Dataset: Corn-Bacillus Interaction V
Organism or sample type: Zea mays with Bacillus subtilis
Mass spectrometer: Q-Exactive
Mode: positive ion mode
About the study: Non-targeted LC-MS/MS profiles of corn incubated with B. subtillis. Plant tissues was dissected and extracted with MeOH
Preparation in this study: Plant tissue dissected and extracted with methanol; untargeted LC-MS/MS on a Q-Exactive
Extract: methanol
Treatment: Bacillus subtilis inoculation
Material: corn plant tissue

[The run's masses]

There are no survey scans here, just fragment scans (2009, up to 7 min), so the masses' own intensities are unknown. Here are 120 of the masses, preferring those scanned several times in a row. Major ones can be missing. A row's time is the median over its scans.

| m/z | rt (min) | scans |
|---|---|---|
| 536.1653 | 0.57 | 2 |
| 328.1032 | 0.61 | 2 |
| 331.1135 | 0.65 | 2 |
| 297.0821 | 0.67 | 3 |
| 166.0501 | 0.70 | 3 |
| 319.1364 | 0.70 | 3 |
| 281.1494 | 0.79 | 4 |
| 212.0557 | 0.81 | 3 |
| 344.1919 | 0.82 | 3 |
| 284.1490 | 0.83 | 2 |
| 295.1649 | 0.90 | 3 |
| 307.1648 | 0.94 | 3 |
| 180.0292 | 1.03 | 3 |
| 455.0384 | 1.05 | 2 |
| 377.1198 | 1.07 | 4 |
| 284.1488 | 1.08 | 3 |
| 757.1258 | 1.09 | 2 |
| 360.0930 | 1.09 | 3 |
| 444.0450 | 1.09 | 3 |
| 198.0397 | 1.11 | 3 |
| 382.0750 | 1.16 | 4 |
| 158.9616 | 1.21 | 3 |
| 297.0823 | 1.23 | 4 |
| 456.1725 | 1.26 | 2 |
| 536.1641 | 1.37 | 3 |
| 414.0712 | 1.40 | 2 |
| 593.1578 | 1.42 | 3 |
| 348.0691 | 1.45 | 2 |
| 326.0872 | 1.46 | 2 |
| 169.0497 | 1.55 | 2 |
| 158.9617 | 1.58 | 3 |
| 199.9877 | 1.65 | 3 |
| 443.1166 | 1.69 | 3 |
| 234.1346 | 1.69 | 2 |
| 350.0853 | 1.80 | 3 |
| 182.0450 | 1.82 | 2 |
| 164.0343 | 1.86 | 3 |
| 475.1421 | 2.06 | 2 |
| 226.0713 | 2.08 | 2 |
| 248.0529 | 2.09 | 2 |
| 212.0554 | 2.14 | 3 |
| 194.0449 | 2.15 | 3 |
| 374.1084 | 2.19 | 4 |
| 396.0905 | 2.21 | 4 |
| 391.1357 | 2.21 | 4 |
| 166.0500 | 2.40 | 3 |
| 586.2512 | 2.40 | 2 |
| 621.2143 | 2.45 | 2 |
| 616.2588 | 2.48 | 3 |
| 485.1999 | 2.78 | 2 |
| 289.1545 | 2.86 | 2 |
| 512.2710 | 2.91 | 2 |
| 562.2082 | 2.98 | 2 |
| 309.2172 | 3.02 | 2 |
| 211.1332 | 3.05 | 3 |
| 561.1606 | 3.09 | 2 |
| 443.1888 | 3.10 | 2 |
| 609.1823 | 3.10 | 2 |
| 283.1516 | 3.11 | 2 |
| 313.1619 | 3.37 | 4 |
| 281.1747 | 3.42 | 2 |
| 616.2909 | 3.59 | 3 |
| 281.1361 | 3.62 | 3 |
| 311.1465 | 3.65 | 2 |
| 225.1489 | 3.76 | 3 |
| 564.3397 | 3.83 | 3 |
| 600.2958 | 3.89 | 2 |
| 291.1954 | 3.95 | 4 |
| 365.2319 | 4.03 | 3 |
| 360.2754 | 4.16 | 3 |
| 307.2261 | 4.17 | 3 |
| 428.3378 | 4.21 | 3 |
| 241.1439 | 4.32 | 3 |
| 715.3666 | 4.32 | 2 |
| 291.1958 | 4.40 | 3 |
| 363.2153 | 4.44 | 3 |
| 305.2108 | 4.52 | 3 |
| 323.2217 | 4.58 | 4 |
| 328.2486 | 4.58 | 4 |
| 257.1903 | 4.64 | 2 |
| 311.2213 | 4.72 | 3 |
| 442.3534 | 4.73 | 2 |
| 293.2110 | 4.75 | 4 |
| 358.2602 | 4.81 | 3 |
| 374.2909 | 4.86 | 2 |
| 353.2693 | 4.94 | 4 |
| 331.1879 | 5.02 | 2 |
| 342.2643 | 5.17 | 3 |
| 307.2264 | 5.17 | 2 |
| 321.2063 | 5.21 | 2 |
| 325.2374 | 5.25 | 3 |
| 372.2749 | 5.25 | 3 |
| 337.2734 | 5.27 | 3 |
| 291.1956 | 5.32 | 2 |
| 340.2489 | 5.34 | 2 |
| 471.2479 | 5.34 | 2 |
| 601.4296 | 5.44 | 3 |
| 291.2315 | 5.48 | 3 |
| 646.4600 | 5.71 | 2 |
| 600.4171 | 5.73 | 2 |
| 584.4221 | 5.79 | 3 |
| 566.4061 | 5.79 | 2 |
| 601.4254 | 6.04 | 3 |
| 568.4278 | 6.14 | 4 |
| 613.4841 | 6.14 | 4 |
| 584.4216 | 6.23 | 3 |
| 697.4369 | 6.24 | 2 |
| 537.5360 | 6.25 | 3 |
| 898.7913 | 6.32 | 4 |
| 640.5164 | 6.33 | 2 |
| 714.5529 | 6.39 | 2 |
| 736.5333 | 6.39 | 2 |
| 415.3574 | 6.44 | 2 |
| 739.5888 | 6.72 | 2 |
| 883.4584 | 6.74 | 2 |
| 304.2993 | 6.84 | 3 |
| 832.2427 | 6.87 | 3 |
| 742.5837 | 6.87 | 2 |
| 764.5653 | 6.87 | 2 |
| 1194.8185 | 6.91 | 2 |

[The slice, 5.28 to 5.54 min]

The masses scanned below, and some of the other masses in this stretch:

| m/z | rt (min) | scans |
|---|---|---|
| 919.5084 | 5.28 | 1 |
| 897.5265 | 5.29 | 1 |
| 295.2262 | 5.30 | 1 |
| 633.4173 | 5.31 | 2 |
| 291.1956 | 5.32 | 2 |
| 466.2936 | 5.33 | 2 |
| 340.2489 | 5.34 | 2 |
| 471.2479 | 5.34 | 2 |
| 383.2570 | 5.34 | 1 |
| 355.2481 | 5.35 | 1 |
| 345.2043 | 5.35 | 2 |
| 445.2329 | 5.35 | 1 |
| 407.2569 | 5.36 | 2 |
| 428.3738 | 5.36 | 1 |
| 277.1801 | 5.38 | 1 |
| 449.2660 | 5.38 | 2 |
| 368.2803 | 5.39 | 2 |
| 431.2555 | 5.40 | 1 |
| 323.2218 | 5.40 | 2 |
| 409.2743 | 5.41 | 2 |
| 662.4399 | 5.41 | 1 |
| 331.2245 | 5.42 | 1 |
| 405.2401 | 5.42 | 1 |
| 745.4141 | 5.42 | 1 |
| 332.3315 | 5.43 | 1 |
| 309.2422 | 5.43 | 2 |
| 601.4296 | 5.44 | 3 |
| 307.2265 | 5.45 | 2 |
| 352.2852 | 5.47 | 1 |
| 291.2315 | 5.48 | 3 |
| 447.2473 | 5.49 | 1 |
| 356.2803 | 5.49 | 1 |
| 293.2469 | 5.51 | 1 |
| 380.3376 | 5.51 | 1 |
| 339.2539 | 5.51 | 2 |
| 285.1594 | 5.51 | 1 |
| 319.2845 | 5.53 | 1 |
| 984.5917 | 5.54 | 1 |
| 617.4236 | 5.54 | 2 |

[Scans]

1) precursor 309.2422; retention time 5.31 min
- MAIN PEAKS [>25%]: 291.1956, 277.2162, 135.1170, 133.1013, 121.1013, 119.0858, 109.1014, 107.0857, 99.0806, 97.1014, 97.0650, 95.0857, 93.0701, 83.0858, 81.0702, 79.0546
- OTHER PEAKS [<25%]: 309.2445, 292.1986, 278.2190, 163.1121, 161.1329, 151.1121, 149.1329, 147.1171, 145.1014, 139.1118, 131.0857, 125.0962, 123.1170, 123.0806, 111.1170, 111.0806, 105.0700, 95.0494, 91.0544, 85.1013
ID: Ion formula C19H33O3+; adduct and structure open.
Peaks: 79.0546 C6H7+; 81.0702 C6H9+; 83.0858 C6H11+; 85.1013 C6H13+; 91.0544 C7H7+; 93.0701 C7H9+; 95.0494 C6H7O+; 95.0857 C7H11+; 97.0650 C6H9O+; 97.1014 C7H13+; 99.0806 C6H11O+; 105.0700 C8H9+; 107.0857 C8H11+; 109.1014 C8H13+; 111.0806 C7H11O+; 111.1170 C8H15+; 119.0858 C9H11+; 123.0806 C8H11O+; 123.1170 C9H15+; 125.0962 C8H13O+; 131.0857 C10H11+; 133.1013 C10H13+; 135.1170 C10H15+; 139.1118 C9H15O+; 145.1014 C11H13+; 147.1171 C11H15+; 149.1329 C11H17+; 151.1121 C10H15O+; 161.1329 C12H17+; 163.1121 C11H15O+; 277.2162 C18H29O2+; 309.2445 C19H33O3+ precursor

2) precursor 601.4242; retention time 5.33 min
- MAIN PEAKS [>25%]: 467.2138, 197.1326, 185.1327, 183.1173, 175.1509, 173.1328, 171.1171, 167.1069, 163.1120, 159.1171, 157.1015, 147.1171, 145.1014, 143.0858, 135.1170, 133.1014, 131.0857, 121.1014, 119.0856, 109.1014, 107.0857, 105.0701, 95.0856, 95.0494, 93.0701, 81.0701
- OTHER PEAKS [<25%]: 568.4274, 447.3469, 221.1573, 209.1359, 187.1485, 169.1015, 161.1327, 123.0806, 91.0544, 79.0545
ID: Ion formula C40H57O4+; adduct and structure open. Class: Prenol lipids.
Peaks: 79.0545 C6H7+; 81.0701 C6H9+; 91.0544 C7H7+; 93.0701 C7H9+; 95.0494 C6H7O+; 95.0856 C7H11+; 105.0701 C8H9+; 107.0857 C8H11+; 109.1014 C8H13+; 119.0856 C9H11+; 123.0806 C8H11O+; 131.0857 C10H11+; 133.1014 C10H13+; 135.1170 C10H15+; 143.0858 C11H11+; 145.1014 C11H13+; 147.1171 C11H15+; 157.1015 C12H13+; 159.1171 C12H15+; 161.1327 C12H17+; 163.1120 C11H15O+; 167.1069 C10H15O2+; 169.1015 C13H13+; 171.1171 C13H15+; 173.1328 C13H17+; 183.1173 C14H15+; 185.1327 C14H17+; 187.1485 C14H19+; 197.1326 C15H17+; 447.3469 C28H47O4+

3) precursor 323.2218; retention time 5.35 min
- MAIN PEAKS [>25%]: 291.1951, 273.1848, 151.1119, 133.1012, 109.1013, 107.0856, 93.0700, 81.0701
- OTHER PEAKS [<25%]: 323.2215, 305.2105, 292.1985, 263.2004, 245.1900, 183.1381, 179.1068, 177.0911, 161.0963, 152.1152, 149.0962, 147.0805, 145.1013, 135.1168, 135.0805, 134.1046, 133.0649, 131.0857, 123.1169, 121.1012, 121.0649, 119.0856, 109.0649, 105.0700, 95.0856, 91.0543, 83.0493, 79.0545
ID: Tentatively the lipid FA 18:4;O2 methyl ester (C19H30O4, [M+H]+).
Peaks: 79.0545 C6H7+; 81.0701 C6H9+; 83.0493 C5H7O+; 91.0543 C7H7+; 93.0700 C7H9+; 95.0856 C7H11+; 105.0700 C8H9+; 107.0856 C8H11+; 109.0649 C7H9O+; 109.1013 C8H13+; 119.0856 C9H11+; 121.0649 C8H9O+; 123.1169 C9H15+; 131.0857 C10H11+; 133.0649 C9H9O+; 133.1012 C10H13+; 135.0805 C9H11O+; 135.1168 C10H15+; 145.1013 C11H13+; 147.0805 C10H11O+; 149.0962 C10H13O+; 151.1119 C10H15O+; 161.0963 C11H13O+; 177.0911 C11H13O2+; 179.1068 C11H15O2+; 183.1381 C11H19O2+; 245.1900 C17H25O+; 263.2004 C17H27O2+; 273.1848 C18H25O2+; 291.1951 C18H27O3+; 305.2105 C19H29O3+; 323.2215 C19H31O4+ precursor

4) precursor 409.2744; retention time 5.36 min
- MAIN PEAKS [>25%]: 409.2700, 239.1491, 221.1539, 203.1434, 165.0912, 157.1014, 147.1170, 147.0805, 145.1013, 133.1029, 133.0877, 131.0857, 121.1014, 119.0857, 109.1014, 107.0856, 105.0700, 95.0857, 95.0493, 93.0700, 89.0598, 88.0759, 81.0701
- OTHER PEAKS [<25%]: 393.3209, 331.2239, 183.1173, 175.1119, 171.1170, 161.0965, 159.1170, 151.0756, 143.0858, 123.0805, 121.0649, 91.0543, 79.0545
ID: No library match. Formula: undetermined. Small ions: 171.1170 C13H15+, 159.1170 C12H15+, 157.1014 C12H13+, 147.1170 C11H15+, 145.1013 C11H13+, 143.0858 C11H11+, 131.0857 C10H11+, 119.0857 C9H11+, 109.1014 C8H13+, 107.0856 C8H11+, 105.0700 C8H9+, 95.0857 C7H11+, 93.0700 C7H9+, 91.0543 C7H7+, 89.0598 C4H9O2+, 88.0759 C4H10NO+, 81.0701 C6H9+, 79.0545 C6H7+. Commonly read as 91.0543 (benzyl or tropylium), 89.0598 (polyethylene glycol unit), though other structures fit.

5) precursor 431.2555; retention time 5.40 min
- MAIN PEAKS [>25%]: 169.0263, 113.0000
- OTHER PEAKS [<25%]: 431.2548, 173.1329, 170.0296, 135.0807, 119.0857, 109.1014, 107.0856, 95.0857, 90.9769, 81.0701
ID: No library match. Ranked ion formulas (unconfirmed): C22H40O6P+ 0.45. Small ions: 173.1329 C13H17+, 119.0857 C9H11+, 95.0857 C7H11+, 81.0701 C6H9+.

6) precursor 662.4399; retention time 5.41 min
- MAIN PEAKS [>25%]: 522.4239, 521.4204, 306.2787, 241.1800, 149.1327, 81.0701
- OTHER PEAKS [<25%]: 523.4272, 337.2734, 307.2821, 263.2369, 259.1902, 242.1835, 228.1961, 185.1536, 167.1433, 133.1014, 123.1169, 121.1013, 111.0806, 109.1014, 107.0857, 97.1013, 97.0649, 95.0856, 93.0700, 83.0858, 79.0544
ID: Tentative composition C34H65NO9P+.
Peaks: 79.0544 C6H7+; 81.0701 C6H9+; 83.0858 C6H11+; 93.0700 C7H9+; 95.0856 C7H11+; 97.0649 C6H9O+; 97.1013 C7H13+; 107.0857 C8H11+; 109.1014 C8H13+; 111.0806 C7H11O+; 123.1169 C9H15+; 133.1014 C10H13+; 149.1327 C11H17+; 167.1433 C11H19O+; 185.1536 C11H21O2+; 228.1961 C13H26NO2+; 241.1800 C14H25O3+; 259.1902 C14H27O4+; 263.2369 C18H31O+; 306.2787 C20H36NO+; 337.2734 C21H37O3+; 521.4204 C32H57O5+

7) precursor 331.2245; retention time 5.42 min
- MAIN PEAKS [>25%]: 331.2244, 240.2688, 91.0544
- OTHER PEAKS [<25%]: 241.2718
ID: Tentatively the lipid FA 18:3;O methyl ester (C19H32O3, [M+Na]+). This ion alone may not settle the call.
Peaks: 91.0544 C7H7+; 331.2244 C19H32NaO3+ precursor

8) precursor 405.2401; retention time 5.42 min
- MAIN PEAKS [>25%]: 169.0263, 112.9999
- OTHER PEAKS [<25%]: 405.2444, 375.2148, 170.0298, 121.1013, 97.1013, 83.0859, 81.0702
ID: Ion formula C25H34NaO3+; adduct and structure open. This ion alone may not settle the call.
Peaks: 81.0702 C6H9+; 83.0859 C6H11+; 97.1013 C7H13+; 169.0263 C9H6NaO2+; 405.2444 C25H34NaO3+ precursor

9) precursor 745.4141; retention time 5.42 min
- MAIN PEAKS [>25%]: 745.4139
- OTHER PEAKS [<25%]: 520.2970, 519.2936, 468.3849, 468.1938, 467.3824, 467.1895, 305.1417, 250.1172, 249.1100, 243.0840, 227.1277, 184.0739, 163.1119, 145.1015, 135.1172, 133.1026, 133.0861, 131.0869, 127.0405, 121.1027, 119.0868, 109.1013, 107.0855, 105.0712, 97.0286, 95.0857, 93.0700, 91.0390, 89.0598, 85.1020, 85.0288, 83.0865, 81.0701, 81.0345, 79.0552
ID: Tentative composition C39H62NaO12+.
Peaks: 79.0552 C6H7+; 81.0345 C5H5O+; 81.0701 C6H9+; 83.0865 C6H11+; 85.0288 C4H5O2+; 85.1020 C6H13+; 89.0598 C4H9O2+; 91.0390 C3H7O3+; 93.0700 C7H9+; 95.0857 C7H11+; 97.0286 C5H5O2+; 107.0855 C8H11+; 109.1013 C8H13+; 133.0861 C6H13O3+; 135.1172 C10H15+; 145.1015 C11H13+; 163.1119 C11H15O+; 227.1277 C12H19O4+; 243.0840 C9H16NaO6+; 249.1100 C12H18NaO4+; 745.4139 C39H62NaO12+ precursor

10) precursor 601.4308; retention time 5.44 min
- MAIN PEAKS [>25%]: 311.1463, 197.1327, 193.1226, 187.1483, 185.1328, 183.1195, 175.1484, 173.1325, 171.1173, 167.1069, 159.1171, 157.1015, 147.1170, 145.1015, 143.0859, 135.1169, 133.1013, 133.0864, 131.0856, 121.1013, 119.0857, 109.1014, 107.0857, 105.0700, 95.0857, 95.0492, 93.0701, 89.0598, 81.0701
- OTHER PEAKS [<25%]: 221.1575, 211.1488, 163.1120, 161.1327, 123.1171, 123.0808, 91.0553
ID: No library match. Ranked ion formulas (unconfirmed): C33H61O9+ 0.59. The first would be C33H60O9 as [M+H]+. Under C33H61O9+: assigned ions: 211.1488 C16H19+, 197.1327 C15H17+, 193.1226 C12H17O2+, 187.1483 C14H19+, 185.1328 C14H17+, 175.1484 C13H19+, 173.1325 C13H17+, 171.1173 C13H15+, 167.1069 C10H15O2+, 163.1120 C11H15O+, 161.1327 C12H17+, 159.1171 C12H15+, 157.1015 C12H13+, 147.1170 C11H15+, 145.1015 C11H13+, 143.0859 C11H11+, 135.1169 C10H15+, 133.1013 C10H13+, 131.0856 C10H11+, 123.1171 C9H15+, 123.0808 C8H11O+, 119.0857 C9H11+, 109.1014 C8H13+, 107.0857 C8H11+, 105.0700 C8H9+, 95.0857 C7H11+, 95.0492 C6H7O+, 93.0701 C7H9+, 91.0553 C7H7+, 81.0701 C6H9+.

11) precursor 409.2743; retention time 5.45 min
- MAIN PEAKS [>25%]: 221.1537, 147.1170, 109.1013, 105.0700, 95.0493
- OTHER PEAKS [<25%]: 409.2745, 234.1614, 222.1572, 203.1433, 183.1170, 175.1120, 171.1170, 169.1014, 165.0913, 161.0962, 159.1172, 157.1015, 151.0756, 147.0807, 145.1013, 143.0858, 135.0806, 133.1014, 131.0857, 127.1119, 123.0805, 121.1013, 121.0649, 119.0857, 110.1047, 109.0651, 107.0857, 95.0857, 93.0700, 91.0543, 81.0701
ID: Likely formula C27H36O3 ([M+H]+, ion C27H37O3+).
Peaks: 81.0701 C6H9+; 91.0543 C7H7+; 93.0700 C7H9+; 95.0493 C6H7O+; 95.0857 C7H11+; 105.0700 C8H9+; 107.0857 C8H11+; 109.0651 C7H9O+; 109.1013 C8H13+; 119.0857 C9H11+; 121.0649 C8H9O+; 123.0805 C8H11O+; 127.1119 C8H15O+; 131.0857 C10H11+; 133.1014 C10H13+; 135.0806 C9H11O+; 143.0858 C11H11+; 145.1013 C11H13+; 147.0807 C10H11O+; 147.1170 C11H15+; 151.0756 C9H11O2+; 157.1015 C12H13+; 159.1172 C12H15+; 161.0962 C11H13O+; 165.0913 C10H13O2+; 169.1014 C13H13+; 171.1170 C13H15+; 175.1120 C12H15O+; 183.1170 C14H15+; 203.1433 C14H19O+; 221.1537 C14H21O2+; 409.2745 C27H37O3+ precursor
Chance of each structure for C27H36O3 [M+H]+: Apo-10'-violaxanthal, CC(C=CC=O)=CC=CC=C(C)C=CC=C(C)C=CC12OC1(C)CC(O)CC2(C)C 23%; CC(C=CC=O)=CC=CC=C(C)C=CC=C(C)C1C=C2C(C)(C)CC(O)CC2(C)O1 (in silico) 5%; CC(=O)CCCC(C)(C)C(=O)C=CC(C)=CC=CC(C)=CC=CC=C(C)C=CC=O 3%; something else 69%

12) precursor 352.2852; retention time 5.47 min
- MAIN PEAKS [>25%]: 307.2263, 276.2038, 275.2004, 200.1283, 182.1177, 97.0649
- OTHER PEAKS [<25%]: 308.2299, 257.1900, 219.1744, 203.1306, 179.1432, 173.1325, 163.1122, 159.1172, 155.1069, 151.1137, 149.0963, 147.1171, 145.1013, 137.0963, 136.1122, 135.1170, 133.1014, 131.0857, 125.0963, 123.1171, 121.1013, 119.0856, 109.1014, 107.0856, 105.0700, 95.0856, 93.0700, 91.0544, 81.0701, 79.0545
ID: Tentative composition C21H38NO3+.
Peaks: 79.0545 C6H7+; 81.0701 C6H9+; 91.0544 C7H7+; 93.0700 C7H9+; 95.0856 C7H11+; 97.0649 C6H9O+; 105.0700 C8H9+; 107.0856 C8H11+; 109.1014 C8H13+; 119.0856 C9H11+; 123.1171 C9H15+; 125.0963 C8H13O+; 131.0857 C10H11+; 133.1014 C10H13+; 135.1170 C10H15+; 136.1122 C9H14N+; 137.0963 C9H13O+; 145.1013 C11H13+; 147.1171 C11H15+; 149.0963 C10H13O+; 155.1069 C9H15O2+; 159.1172 C12H15+; 163.1122 C11H15O+; 173.1325 C13H17+; 179.1432 C12H19O+; 182.1177 C10H16NO2+; 200.1283 C10H18NO3+; 219.1744 C15H23O+; 257.1900 C18H25O+; 275.2004 C18H27O2+; 307.2263 C19H31O3+

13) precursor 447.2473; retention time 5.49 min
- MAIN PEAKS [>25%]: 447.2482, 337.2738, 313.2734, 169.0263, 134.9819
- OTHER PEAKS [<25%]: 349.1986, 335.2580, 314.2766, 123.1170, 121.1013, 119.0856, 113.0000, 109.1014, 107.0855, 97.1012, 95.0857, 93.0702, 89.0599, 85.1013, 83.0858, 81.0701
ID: [M+Na]+ of C20H41O7P; a weak lead is CCCCCCCCCCCCCCCC(=O)OCC(O)COP(=O)(O)OC or something close to it. Class: Glycerophospholipids.
Peaks: 81.0701 C6H9+; 83.0858 C6H11+; 85.1013 C6H13+; 89.0599 C4H9O2+; 93.0702 C7H9+; 95.0857 C7H11+; 97.1012 C7H13+; 107.0855 C8H11+; 109.1014 C8H13+; 119.0856 C9H11+; 123.1170 C9H15+; 134.9819 CH5NaO4P+; 313.2734 C19H37O3+; 335.2580 C19H36NaO3+; 447.2482 C20H41NaO7P+ precursor
Chance of each structure for C20H41O7P [M+Na]+: CCCCCCCCCCCCCCCC(=O)OCC(O)COP(=O)(O)OC 41%; CCCCCCCCCCCCCCCC(=O)OC(CO)COP(=O)(O)OC (in silico) 3%; something else 56%

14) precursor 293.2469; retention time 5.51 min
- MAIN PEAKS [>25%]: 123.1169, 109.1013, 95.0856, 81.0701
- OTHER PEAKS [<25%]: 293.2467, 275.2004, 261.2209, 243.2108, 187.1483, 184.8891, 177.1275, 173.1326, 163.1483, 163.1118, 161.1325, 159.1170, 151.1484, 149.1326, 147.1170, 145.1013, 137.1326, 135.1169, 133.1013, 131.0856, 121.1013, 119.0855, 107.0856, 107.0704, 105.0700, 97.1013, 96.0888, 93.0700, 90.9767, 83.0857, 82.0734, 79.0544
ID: Tentatively the lipid FA 18:3 methyl ester (C19H32O2, [M+H]+).
Peaks: 79.0544 C6H7+; 81.0701 C6H9+; 83.0857 C6H11+; 93.0700 C7H9+; 95.0856 C7H11+; 97.1013 C7H13+; 105.0700 C8H9+; 107.0856 C8H11+; 109.1013 C8H13+; 119.0855 C9H11+; 123.1169 C9H15+; 131.0856 C10H11+; 133.1013 C10H13+; 135.1169 C10H15+; 137.1326 C10H17+; 145.1013 C11H13+; 147.1170 C11H15+; 149.1326 C11H17+; 151.1484 C11H19+; 159.1170 C12H15+; 161.1325 C12H17+; 163.1118 C11H15O+; 163.1483 C12H19+; 177.1275 C12H17O+; 243.2108 C18H27+; 261.2209 C18H29O+; 293.2467 C19H33O2+ precursor

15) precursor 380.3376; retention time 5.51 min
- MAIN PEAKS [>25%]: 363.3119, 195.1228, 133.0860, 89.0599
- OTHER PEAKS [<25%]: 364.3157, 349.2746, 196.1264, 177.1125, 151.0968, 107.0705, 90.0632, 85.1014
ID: Likely 3,6,9,12-Tetraoxatetracosan-1-ol, CCCCCCCCCCCCOCCOCCOCCOCCO or a close isomer (C20H42O5, [M+NH4]+).
Peaks: 85.1014 C6H13+; 107.0705 C4H11O3+; 151.0968 C6H15O4+; 195.1228 C8H19O5+; 363.3119 C20H43O5+

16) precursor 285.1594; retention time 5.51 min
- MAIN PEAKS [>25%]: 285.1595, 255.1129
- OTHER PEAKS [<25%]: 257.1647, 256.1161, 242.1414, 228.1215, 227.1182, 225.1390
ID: Likely formula C17H20N2O2 ([M+H]+, ion C17H21N2O2+).
Peaks: 225.1390 C15H17N2+; 227.1182 C14H15N2O+; 255.1129 C15H15N2O2+; 257.1647 C16H21N2O+; 285.1595 C17H21N2O2+ precursor

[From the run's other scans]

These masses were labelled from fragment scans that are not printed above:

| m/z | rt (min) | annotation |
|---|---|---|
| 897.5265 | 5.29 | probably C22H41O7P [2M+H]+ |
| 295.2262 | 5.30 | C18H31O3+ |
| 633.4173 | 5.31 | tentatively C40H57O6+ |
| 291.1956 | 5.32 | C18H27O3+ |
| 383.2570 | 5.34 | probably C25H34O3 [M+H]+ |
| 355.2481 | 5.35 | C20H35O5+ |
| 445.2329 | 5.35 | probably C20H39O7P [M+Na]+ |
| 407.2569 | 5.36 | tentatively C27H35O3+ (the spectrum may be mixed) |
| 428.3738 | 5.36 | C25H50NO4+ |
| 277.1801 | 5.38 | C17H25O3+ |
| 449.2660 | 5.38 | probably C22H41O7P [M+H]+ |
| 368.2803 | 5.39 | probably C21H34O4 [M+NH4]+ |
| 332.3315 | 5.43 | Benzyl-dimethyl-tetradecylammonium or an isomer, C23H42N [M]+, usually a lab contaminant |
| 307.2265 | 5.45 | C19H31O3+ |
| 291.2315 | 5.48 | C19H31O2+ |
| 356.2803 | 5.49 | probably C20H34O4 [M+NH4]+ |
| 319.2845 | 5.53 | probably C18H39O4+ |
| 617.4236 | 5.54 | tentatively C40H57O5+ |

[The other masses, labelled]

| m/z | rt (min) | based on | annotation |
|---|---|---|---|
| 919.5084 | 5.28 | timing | probably [2M+Na]+ of the molecule that gives 897.5265 (C22H41O7P) |
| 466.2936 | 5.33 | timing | probably [M+NH4]+ of the molecule that gives 449.2660 (C22H41O7P) |
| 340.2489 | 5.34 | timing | probably [M+NH4]+ of the molecule that gives 323.2218 (tentatively FA 18:4;O2 methyl ester) |
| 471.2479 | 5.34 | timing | probably [M+Na]+ of the molecule that gives 449.2660 (C22H41O7P) |
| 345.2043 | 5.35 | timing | probably [M+Na]+ of the molecule that gives 323.2218 (tentatively FA 18:4;O2 methyl ester) |
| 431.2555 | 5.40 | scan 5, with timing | probably [M+Na]+ of the molecule that gives 409.2743 (C27H36O3) |
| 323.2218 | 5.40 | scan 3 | tentatively FA 18:4;O2 methyl ester, C19H30O4 [M+H]+ |
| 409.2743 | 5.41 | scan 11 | probably C27H36O3 [M+H]+ |
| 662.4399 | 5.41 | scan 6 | tentatively C34H65NO9P+ |
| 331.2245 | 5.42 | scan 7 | tentatively FA 18:3;O methyl ester, C19H32O3 [M+Na]+ |
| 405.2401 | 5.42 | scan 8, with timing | probably [M+Na]+ of the molecule that gives 383.2570 (C25H34O3) |
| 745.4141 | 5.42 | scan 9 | tentatively C39H62NaO12+ |
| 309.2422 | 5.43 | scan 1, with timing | probably [M+H]+ of the molecule that gives 331.2245 (tentatively FA 18:3;O methyl ester) |
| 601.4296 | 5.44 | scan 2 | C40H57O4+ |
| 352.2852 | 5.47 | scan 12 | tentatively C21H38NO3+ |
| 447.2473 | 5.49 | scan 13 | tentatively CCCCCCCCCCCCCCCC(=O)OCC(O)COP(=O)(O)OC or an isomer, C20H41O7P [M+Na]+ |
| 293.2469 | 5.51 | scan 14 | tentatively FA 18:3 methyl ester, C19H32O2 [M+H]+ |
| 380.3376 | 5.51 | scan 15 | likely 3,6,9,12-Tetraoxatetracosan-1-ol or an isomer, C20H42O5 [M+NH4]+, usually a lab contaminant |
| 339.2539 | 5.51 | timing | probably [M+H]+ of the molecule that gives 356.2803 (C20H34O4) |
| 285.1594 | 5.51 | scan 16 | probably C17H20N2O2 [M+H]+ |
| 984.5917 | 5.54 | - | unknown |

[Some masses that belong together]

- At 5.29 min, 2 masses probably come from one molecule, C22H41O7P: 897.5265 [2M+H]+ and 919.5084 [2M+Na]+.
- At 5.34 min, 2 masses probably come from one molecule, C25H34O3: 383.2570 [M+H]+ and 405.2401 [M+Na]+.
- At 5.38 min, 3 masses probably come from one molecule, C22H41O7P: 449.2660 [M+H]+, 471.2479 [M+Na]+ and 466.2936 [M+NH4]+.
- At 5.40 min, 3 masses probably come from one molecule, tentatively FA 18:4;O2 methyl ester (C19H30O4): 323.2218 [M+H]+, 345.2043 [M+Na]+ and 340.2489 [M+NH4]+.
- At 5.41 min, 2 masses probably come from one molecule, C27H36O3: 409.2743 [M+H]+ and 431.2555 [M+Na]+.
- At 5.42 min, 2 masses probably come from one molecule, tentatively FA 18:3;O methyl ester (C19H32O3): 331.2245 [M+Na]+ and 309.2422 [M+H]+.
- At 5.49 min, 2 masses probably come from one molecule, C20H34O4: 356.2803 [M+NH4]+ and 339.2539 [M+H]+.